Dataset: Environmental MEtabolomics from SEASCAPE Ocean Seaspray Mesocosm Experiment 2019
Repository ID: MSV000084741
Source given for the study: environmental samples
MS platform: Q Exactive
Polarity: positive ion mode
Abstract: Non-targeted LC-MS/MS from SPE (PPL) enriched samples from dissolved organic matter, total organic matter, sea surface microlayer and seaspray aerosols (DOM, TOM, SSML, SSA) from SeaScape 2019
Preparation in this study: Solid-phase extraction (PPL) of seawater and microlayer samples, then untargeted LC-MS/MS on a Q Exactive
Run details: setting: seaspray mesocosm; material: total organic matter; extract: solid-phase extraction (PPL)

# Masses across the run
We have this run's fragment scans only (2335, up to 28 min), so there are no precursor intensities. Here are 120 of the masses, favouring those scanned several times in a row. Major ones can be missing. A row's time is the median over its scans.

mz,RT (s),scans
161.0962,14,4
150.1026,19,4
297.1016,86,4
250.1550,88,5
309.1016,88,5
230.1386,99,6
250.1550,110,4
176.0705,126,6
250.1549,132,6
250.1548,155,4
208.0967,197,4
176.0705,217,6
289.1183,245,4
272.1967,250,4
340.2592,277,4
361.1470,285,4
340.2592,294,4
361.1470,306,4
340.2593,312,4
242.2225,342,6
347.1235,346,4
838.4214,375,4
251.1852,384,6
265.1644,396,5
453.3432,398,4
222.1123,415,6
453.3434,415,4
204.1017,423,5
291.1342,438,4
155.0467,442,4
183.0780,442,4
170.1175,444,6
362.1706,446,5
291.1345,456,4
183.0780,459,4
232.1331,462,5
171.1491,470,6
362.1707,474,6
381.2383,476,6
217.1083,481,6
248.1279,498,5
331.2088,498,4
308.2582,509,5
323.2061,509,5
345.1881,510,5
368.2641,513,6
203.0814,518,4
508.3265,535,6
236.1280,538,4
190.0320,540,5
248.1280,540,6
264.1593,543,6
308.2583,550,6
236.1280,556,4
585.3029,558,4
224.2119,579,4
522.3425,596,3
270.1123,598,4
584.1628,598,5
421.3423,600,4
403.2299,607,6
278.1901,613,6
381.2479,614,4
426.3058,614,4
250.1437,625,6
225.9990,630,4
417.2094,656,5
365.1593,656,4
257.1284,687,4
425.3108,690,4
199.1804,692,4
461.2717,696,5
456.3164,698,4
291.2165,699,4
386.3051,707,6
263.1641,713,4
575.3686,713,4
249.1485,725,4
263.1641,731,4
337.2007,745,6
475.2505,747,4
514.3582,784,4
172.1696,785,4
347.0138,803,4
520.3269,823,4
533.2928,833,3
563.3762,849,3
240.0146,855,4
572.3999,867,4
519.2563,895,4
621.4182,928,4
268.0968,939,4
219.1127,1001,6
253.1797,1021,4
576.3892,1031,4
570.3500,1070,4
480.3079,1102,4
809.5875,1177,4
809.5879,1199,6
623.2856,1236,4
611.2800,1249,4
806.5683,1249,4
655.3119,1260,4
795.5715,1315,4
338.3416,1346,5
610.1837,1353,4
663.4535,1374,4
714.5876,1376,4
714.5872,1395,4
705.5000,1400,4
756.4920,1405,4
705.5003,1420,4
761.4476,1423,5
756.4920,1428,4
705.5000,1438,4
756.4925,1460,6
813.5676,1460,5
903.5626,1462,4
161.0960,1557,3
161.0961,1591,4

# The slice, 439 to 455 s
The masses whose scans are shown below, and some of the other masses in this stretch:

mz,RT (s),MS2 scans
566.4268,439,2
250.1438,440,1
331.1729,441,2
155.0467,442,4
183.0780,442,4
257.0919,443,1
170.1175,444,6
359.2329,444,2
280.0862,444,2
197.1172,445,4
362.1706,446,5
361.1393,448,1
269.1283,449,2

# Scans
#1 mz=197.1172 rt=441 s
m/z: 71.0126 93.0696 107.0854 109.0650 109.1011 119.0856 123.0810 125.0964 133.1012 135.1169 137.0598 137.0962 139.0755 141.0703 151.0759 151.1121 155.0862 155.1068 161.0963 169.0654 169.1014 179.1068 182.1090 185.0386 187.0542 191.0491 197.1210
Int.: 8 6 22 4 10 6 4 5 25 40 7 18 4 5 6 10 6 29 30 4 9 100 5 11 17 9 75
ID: C11H16O3, [M+H]+: Loliolide or an isomer (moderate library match). CC1(C)CC(O)CC2(C)OC(=O)C=C12. (Organoheterocyclic compounds > Benzofurans).
Fragment ions: m/z 93.0696 C7H9+; m/z 107.0854 C8H11+; m/z 109.0650 C7H9O+; m/z 109.1011 C8H13+; m/z 119.0856 C9H11+; m/z 123.0810 C8H11O+; m/z 133.1012 C10H13+; m/z 135.1169 C10H15+; m/z 137.0598 C8H9O2+; m/z 137.0962 C9H13O+; m/z 151.0759 C9H11O2+; m/z 151.1121 C10H15O+; m/z 161.0963 C11H13O+; m/z 179.1068 C11H15O2+

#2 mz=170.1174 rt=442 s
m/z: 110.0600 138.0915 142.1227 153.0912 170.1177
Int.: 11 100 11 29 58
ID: C9H16NO2+; most likely C9H15NO2 as [M+H]+. No structure assigned. Estimated probability 0.87.
Fragment ions: m/z 110.0600 C6H8NO+; m/z 138.0915 C8H12NO+; m/z 142.1227 C8H16NO+; m/z 153.0912 C9H13O2+; m/z 170.1177 C9H16NO2+ precursor

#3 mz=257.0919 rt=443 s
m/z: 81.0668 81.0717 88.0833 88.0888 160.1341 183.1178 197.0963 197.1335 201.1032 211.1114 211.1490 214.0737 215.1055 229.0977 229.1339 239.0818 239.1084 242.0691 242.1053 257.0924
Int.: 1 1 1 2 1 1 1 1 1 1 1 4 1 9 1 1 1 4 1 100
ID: C14H13N2O3+; most likely C14H12N2O3 as [M+H]+. No structure assigned. Estimated probability 0.92.
Fragment ions: m/z 214.0737 C12H10N2O2+•; m/z 229.0977 C13H13N2O2+; m/z 239.0818 C14H11N2O2+; m/z 242.0691 C13H10N2O3+•; m/z 257.0924 C14H13N2O3+ precursor

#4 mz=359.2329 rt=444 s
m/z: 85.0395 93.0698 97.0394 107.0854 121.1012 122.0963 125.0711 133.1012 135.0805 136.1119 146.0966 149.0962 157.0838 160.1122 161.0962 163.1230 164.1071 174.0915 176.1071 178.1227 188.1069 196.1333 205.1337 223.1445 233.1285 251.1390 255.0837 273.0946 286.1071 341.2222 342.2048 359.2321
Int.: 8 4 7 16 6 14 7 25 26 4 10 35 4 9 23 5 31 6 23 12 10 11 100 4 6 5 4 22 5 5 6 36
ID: The ion is C21H31N2O3+. Estimated probability 0.93.
Fragment ions: m/z 85.0395 C3H5N2O+; m/z 93.0698 C7H9+; m/z 97.0394 C4H5N2O+; m/z 107.0854 C8H11+; m/z 121.1012 C9H13+; m/z 122.0963 C8H12N+; m/z 125.0711 C6H9N2O+; m/z 133.1012 C10H13+; m/z 135.0805 C9H11O+; m/z 136.1119 C9H14N+; m/z 146.0966 C10H12N+; m/z 149.0962 C10H13O+; m/z 160.1122 C11H14N+; m/z 161.0962 C11H13O+; m/z 163.1230 C10H15N2+; m/z 164.1071 C10H14NO+; m/z 174.0915 C11H12NO+; m/z 176.1071 C11H14NO+; m/z 178.1227 C11H16NO+; m/z 188.1069 C12H14NO+; m/z 196.1333 C11H18NO2+; m/z 205.1337 C12H17N2O+; m/z 223.1445 C12H19N2O2+; m/z 233.1285 C13H17N2O2+; m/z 251.1390 C13H19N2O3+; m/z 341.2222 C21H29N2O2+; m/z 359.2321 C21H31N2O3+ precursor

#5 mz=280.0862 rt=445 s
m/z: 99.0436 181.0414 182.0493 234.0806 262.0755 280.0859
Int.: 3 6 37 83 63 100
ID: C11H14N5O2S+; most likely C11H13N5O2S as [M+H]+. No structure assigned. Estimated probability 0.99. Class: Imidazopyrimidines.
Chance of each structure for C11H13N5O2S [M+H]+: 0.22 CSc1nc(NCC=C(C)C(=O)O)c2[nH]cnc2n1 (in silico); 0.78 other
Fragment ions: m/z 99.0436 C5H7O2+; m/z 182.0493 C6H8N5S+; m/z 234.0806 C10H12N5S+; m/z 262.0755 C11H12N5OS+; m/z 280.0859 C11H14N5O2S+ precursor

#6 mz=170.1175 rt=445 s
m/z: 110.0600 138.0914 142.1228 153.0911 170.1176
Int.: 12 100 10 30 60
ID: The ion is C9H16NO2+. Estimated probability 1.00.
Fragment ions: m/z 110.0600 C6H8NO+; m/z 138.0914 C8H12NO+; m/z 142.1228 C8H16NO+; m/z 153.0911 C9H13O2+; m/z 170.1176 C9H16NO2+ precursor

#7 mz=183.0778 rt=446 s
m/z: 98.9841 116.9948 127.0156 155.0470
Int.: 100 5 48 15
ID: Best structure, with high confidence: Triethyl phosphate, CCOP(=O)(OCC)OCC (C6H15O4P, [M+H]+). Estimated probability 0.98. Class: Organic phosphoric acids and derivatives.
Chance of each structure for C6H15O4P [M+H]+: 0.98 Triethyl phosphate, CCOP(=O)(OCC)OCC; 0.02 other
Fragment ions: m/z 98.9841 H4O4P+; m/z 127.0156 C2H8O4P+; m/z 155.0470 C4H12O4P+

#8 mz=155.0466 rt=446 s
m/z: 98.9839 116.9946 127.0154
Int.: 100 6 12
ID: The ion is C4H12O4P+. Estimated probability 1.00. Class: Organic phosphoric acids and derivatives. Possibly formed in the source.
Fragment ions: m/z 98.9839 H4O4P+; m/z 127.0154 C2H8O4P+

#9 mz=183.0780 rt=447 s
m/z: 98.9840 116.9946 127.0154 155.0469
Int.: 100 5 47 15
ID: Best structure, with high confidence: Triethyl phosphate, CCOP(=O)(OCC)OCC (C6H15O4P, [M+H]+). Estimated probability 0.98. Class: Organic phosphoric acids and derivatives.
Chance of each structure for C6H15O4P [M+H]+: 0.98 Triethyl phosphate, CCOP(=O)(OCC)OCC; 0.02 other
Fragment ions: m/z 98.9840 H4O4P+; m/z 127.0154 C2H8O4P+; m/z 155.0469 C4H12O4P+

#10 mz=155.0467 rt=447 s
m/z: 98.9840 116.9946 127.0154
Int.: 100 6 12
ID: The ion is C4H12O4P+. Estimated probability 1.00. Class: Organic phosphoric acids and derivatives. Possibly formed in the source.
Fragment ions: m/z 98.9840 H4O4P+; m/z 127.0154 C2H8O4P+

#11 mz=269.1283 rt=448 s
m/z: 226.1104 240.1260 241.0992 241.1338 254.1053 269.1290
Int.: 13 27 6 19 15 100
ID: C16H17N2O2+; most likely C16H16N2O2 as [M+H]+. No structure assigned. Estimated probability 0.84.
Fragment ions: m/z 226.1104 C14H14N2O+•; m/z 240.1260 C15H16N2O+•; m/z 241.1338 C15H17N2O+; m/z 254.1053 C15H14N2O2+•; m/z 269.1290 C16H17N2O2+ precursor

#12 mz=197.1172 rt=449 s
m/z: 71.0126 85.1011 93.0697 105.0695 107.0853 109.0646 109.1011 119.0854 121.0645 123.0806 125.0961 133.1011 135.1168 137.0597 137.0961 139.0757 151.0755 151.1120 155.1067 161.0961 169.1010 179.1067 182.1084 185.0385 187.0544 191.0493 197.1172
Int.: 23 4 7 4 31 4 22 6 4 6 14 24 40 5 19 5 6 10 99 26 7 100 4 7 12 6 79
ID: Formula C11H16O3, ion [M+H]+. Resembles Loliolide (CC1(C)CC(O)CC2(C)OC(=O)C=C12) but not peak for peak; possibly an isomer. Class: Organoheterocyclic compounds / Benzofurans.
Fragment ions: m/z 93.0697 C7H9+; m/z 105.0695 C8H9+; m/z 107.0853 C8H11+; m/z 109.0646 C7H9O+; m/z 109.1011 C8H13+; m/z 119.0854 C9H11+; m/z 121.0645 C8H9O+; m/z 123.0806 C8H11O+; m/z 133.1011 C10H13+; m/z 135.1168 C10H15+; m/z 137.0597 C8H9O2+; m/z 137.0961 C9H13O+; m/z 151.0755 C9H11O2+; m/z 151.1120 C10H15O+; m/z 161.0961 C11H13O+; m/z 179.1067 C11H15O2+; m/z 197.1172 C11H17O3+ precursor

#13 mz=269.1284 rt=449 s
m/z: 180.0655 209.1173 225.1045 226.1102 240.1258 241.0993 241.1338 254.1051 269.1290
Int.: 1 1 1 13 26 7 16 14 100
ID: C16H17N2O2+; most likely C16H16N2O2 as [M+H]+. No structure assigned. Estimated probability 0.83.
Fragment ions: m/z 226.1102 C14H14N2O+•; m/z 240.1258 C15H16N2O+•; m/z 241.1338 C15H17N2O+; m/z 254.1051 C15H14N2O2+•; m/z 269.1290 C16H17N2O2+ precursor

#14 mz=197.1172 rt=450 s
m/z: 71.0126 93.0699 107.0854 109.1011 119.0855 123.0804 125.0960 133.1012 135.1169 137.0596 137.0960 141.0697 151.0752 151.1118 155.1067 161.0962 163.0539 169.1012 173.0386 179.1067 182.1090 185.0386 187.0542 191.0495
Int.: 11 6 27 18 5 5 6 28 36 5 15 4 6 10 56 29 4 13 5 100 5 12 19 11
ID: [M+H]+ of C11H16O3. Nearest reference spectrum Loliolide, CC1(C)CC(O)CC2(C)OC(=O)C=C12; the fit is partial, so an isomer is as likely. Belongs to Benzofurans.
Fragment ions: m/z 93.0699 C7H9+; m/z 107.0854 C8H11+; m/z 109.1011 C8H13+; m/z 119.0855 C9H11+; m/z 123.0804 C8H11O+; m/z 133.1012 C10H13+; m/z 135.1169 C10H15+; m/z 137.0596 C8H9O2+; m/z 137.0960 C9H13O+; m/z 151.0752 C9H11O2+; m/z 151.1118 C10H15O+; m/z 161.0962 C11H13O+; m/z 179.1067 C11H15O2+

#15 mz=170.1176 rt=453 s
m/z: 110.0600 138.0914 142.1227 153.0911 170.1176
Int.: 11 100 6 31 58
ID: The ion is C9H16NO2+. Estimated probability 1.00.
Fragment ions: m/z 110.0600 C6H8NO+; m/z 138.0914 C8H12NO+; m/z 142.1227 C8H16NO+; m/z 153.0911 C9H13O2+; m/z 170.1176 C9H16NO2+ precursor

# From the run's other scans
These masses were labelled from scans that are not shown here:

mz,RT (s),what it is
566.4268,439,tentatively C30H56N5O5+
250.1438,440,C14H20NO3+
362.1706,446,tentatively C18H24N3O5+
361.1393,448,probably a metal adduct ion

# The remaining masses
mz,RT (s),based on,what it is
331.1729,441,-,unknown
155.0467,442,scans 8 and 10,C4H12O4P+
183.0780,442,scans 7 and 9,"Triethyl phosphate, C6H15O4P [M+H]+, usually a lab contaminant"
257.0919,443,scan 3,probably C14H12N2O3 [M+H]+
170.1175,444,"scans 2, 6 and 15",probably C9H15NO2 [M+H]+
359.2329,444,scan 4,C21H31N2O3+
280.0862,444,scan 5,probably C11H13N5O2S [M+H]+
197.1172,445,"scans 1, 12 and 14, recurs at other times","tentatively Loliolide or an isomer, C11H16O3 [M+H]+ (perhaps background, or a peak's tail)"
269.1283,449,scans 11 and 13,probably C16H16N2O2 [M+H]+